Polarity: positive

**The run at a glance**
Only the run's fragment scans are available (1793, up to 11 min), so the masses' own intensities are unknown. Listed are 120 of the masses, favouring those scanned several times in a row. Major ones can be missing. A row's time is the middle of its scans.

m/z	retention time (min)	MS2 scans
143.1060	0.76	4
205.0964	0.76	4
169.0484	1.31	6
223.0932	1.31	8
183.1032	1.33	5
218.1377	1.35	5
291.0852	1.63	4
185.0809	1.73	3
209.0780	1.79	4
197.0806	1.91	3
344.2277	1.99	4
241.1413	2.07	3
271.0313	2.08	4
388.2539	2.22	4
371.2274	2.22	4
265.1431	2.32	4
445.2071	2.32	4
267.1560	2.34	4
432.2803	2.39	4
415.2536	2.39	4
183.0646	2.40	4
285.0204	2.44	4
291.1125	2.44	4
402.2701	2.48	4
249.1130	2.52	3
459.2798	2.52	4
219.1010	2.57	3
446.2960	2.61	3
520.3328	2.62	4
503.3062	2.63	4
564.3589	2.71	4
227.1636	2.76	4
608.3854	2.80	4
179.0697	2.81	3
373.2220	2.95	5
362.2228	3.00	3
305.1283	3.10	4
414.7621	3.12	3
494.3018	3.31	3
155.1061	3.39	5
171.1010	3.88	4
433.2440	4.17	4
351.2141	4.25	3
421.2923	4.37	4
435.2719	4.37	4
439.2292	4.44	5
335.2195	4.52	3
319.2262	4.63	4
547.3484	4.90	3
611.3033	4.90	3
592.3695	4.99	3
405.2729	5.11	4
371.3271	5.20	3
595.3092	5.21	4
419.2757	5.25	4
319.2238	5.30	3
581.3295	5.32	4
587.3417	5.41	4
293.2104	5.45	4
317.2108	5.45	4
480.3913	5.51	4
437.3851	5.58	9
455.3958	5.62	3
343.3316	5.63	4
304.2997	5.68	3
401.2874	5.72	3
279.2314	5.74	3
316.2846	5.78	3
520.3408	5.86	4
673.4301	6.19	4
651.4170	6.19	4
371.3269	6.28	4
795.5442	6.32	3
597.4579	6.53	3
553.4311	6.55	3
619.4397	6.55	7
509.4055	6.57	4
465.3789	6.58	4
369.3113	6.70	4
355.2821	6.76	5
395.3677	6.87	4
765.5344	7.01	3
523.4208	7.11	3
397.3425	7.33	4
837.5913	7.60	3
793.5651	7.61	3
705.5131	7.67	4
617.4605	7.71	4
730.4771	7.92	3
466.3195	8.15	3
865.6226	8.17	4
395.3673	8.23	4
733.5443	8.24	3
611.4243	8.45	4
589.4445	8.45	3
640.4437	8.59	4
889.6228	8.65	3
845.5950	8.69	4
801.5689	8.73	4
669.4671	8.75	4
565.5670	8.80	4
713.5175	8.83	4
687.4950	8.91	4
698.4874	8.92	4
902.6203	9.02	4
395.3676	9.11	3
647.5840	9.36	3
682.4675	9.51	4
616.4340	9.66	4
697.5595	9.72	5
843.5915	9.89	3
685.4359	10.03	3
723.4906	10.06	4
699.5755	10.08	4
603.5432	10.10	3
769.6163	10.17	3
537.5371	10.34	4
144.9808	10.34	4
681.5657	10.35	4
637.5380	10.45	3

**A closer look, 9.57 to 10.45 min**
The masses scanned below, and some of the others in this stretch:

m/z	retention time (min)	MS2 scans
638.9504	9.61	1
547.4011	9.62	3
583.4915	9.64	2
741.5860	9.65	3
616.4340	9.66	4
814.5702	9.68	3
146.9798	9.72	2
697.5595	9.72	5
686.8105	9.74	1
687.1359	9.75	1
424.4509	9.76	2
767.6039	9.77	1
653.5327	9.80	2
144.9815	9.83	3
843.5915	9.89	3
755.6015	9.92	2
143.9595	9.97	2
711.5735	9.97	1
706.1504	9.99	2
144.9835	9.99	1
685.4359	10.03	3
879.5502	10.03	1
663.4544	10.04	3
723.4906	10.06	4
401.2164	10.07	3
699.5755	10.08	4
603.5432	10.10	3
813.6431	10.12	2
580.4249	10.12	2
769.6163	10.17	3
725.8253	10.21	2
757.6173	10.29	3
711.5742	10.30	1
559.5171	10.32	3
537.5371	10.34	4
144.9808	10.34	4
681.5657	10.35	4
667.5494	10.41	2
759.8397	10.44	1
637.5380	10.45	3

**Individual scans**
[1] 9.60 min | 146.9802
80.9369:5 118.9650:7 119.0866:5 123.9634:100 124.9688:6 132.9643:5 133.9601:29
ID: Reads as inorganic or metal-containing ion. (p = 0.80)

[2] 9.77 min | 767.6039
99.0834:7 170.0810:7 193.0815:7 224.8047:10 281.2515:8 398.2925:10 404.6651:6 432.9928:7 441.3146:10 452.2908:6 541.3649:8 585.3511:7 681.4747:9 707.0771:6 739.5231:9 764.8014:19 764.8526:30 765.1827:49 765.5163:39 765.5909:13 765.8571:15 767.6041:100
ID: Low-mass fragments fit 170.0810 C8H12NO3+. No confident formula. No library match.

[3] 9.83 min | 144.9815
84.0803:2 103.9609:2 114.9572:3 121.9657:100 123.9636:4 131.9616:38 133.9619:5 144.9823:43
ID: Reads as inorganic or metal-containing ion. (p = 0.80)

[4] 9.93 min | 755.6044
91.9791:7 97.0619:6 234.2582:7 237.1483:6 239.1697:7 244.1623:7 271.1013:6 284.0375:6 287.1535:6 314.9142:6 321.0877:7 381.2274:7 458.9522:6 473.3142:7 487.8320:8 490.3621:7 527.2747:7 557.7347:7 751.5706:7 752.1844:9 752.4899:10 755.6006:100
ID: Best ion formula, uncertain: C43H84N2O6P+.

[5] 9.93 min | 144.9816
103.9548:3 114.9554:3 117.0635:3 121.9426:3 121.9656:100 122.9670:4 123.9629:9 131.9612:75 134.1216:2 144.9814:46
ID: Reads as inorganic or metal-containing ion. (p = 0.80)

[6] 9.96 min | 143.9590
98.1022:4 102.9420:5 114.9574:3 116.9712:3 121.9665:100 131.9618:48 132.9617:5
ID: Reads as inorganic or metal-containing ion. (p = 0.80)

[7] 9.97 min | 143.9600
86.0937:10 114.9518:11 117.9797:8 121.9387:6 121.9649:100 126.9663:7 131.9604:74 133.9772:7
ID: Reads as inorganic or metal-containing ion. (p = 0.80)

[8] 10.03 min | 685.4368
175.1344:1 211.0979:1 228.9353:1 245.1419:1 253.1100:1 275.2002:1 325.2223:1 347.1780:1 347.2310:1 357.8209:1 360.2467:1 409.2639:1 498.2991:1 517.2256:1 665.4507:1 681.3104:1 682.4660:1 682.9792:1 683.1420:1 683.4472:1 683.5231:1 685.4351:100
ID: Composition C42H63NaO4P+; not identified further. This ion alone may not settle the call.

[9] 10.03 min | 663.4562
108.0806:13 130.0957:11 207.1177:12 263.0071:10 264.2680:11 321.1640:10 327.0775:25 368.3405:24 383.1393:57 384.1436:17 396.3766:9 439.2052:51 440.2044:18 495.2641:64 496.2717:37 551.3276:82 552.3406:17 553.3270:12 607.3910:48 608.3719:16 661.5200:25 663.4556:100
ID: Precursor loses C4H8 to 607.3910. Low-mass fragments fit 108.0806 C7H10N+. No confident formula. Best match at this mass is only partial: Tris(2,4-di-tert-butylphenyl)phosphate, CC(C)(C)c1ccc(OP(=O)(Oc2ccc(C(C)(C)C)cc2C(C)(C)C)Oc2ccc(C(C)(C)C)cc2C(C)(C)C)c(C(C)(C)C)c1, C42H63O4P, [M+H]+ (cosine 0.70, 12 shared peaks).

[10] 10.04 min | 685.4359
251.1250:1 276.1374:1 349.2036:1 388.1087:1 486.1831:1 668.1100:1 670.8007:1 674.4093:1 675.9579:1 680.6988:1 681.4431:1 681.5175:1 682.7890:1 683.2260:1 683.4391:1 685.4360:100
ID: Composition C42H63NaO4P+; not identified further. This ion alone may not settle the call.

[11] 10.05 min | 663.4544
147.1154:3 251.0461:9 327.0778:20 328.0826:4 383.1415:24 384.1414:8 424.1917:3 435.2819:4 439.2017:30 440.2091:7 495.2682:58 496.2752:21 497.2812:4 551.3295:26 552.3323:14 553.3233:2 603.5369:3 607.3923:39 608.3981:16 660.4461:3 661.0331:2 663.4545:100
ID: Composition C42H64O4P+; not identified further.

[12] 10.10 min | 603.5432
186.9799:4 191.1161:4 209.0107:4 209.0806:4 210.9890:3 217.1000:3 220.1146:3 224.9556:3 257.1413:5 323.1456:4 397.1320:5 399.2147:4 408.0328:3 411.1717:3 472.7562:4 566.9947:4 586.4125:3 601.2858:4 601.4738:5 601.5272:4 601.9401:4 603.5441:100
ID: Best ion formula, uncertain: C36H72N2NaO3+. This ion alone may not settle the call.

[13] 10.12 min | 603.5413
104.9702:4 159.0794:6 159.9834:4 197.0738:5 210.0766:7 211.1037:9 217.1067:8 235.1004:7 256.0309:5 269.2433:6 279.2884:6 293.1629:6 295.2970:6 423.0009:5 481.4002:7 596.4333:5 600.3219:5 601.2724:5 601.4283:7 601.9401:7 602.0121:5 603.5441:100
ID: Best ion formula, uncertain: C36H72N2NaO3+. This ion alone may not settle the call.

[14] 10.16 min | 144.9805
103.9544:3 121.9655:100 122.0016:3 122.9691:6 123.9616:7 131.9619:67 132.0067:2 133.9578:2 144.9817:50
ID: Reads as inorganic or metal-containing ion. (p = 0.80)

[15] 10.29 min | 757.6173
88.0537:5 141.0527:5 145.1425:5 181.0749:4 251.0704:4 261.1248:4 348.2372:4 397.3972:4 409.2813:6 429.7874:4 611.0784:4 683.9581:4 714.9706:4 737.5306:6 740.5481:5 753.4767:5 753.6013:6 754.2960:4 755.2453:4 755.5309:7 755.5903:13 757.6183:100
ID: Best ion formula, uncertain: C43H86N2O6P+. This scan alone may not settle the call.

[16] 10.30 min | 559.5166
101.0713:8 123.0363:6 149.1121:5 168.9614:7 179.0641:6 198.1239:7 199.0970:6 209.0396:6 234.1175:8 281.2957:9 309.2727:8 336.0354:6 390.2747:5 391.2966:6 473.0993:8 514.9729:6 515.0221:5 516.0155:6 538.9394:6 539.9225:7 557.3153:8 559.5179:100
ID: Best ion formula, uncertain: C34H68N2NaO2+. This ion alone may not settle the call.

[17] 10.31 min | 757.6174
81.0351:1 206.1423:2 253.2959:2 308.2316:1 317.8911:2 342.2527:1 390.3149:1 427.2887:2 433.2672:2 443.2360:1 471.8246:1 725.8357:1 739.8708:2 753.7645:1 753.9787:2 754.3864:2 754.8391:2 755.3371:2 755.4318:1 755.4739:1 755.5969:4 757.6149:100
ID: Best ion formula, uncertain: C43H86N2O6P+. This scan alone may not settle the call.

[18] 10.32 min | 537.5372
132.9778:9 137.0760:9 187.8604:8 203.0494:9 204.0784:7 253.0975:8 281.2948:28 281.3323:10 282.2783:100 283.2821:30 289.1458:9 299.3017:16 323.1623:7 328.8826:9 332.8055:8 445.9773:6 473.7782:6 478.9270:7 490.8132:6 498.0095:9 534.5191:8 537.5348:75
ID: C34H69N2O2+; most likely C34H68N2O2 as [M+H]+. No structure assigned. This scan alone may not settle the call. (p = 0.82).
Chance of each structure for C34H68N2O2 [M+H]+: N-[2-(hexadecanoylamino)ethyl]hexadecanamide, CCCCCCCCCCCCCCCC(=O)NCCNC(=O)CCCCCCCCCCCCCCC (32%); 2-hexyl-N-[2-(2-hexyldecanoylamino)ethyl]decanamide, CCCCCCCCC(CCCCCC)C(=O)NCCNC(=O)C(CCCCCC)CCCCCCCC (4%); not listed (64%)
Peak formulas, by exact mass: m/z 281.2948 C18H37N2+; m/z 282.2783 C18H36NO+; m/z 537.5348 C34H69N2O2+ (precursor)

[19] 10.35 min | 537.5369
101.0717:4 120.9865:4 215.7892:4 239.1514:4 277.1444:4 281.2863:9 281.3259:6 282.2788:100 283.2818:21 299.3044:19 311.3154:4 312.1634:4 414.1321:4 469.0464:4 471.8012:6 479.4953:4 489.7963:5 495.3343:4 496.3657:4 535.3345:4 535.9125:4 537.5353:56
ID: Tentatively N-[2-(hexadecanoylamino)ethyl]hexadecanamide, CCCCCCCCCCCCCCCC(=O)NCCNC(=O)CCCCCCCCCCCCCCC or a related isomer (C34H68N2O2, [M+H]+). (p = 0.59). Class: Fatty Acyls. This scan alone may not settle the call.
Peak formulas, by exact mass: m/z 282.2788 C18H36NO+; m/z 299.3044 C18H39N2O+; m/z 537.5353 C34H69N2O2+ (precursor)

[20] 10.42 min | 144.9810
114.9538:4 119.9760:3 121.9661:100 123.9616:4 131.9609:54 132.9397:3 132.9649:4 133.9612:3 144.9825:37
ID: Reads as inorganic or metal-containing ion. (p = 0.80)

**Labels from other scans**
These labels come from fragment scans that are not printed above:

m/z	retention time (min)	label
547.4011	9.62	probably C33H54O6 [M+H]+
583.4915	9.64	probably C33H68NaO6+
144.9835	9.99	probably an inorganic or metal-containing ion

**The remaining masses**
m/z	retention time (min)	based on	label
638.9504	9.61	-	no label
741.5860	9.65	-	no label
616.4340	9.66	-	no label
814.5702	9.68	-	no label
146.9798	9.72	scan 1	probably an inorganic or metal-containing ion
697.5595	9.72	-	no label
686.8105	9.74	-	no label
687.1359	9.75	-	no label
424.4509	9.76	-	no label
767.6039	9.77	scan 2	no label
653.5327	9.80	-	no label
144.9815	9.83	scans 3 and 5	probably an inorganic or metal-containing ion
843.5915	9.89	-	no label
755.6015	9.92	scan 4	tentatively C43H84N2O6P+
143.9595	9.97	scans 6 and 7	probably an inorganic or metal-containing ion
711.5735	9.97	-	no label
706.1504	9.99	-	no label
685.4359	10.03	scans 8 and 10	probably C42H63NaO4P+
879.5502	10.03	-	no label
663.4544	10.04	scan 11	probably C42H64O4P+
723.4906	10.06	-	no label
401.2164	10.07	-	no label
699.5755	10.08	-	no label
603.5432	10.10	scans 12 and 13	tentatively C36H72N2NaO3+
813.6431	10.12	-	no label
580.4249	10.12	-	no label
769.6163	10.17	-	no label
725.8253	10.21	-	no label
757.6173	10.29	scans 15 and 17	tentatively C43H86N2O6P+
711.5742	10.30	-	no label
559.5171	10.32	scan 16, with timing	probably [M+Na]+ of the molecule that gives 537.5371 (tentatively N-[2-(hexadecanoylamino)ethyl]hexadecanamide or an isomer), usually a lab contaminant
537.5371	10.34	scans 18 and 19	tentatively N-[2-(hexadecanoylamino)ethyl]hexadecanamide or an isomer, C34H68N2O2 [M+H]+, usually a lab contaminant
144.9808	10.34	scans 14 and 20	probably an inorganic or metal-containing ion
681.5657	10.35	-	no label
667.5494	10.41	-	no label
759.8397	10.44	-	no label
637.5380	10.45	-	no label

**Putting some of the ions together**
- At 10.34 min, 2 masses probably come from one molecule, tentatively N-[2-(hexadecanoylamino)ethyl]hexadecanamide or an isomer (C34H68N2O2), usually a lab contaminant: 537.5371 [M+H]+ and 559.5171 [M+Na]+.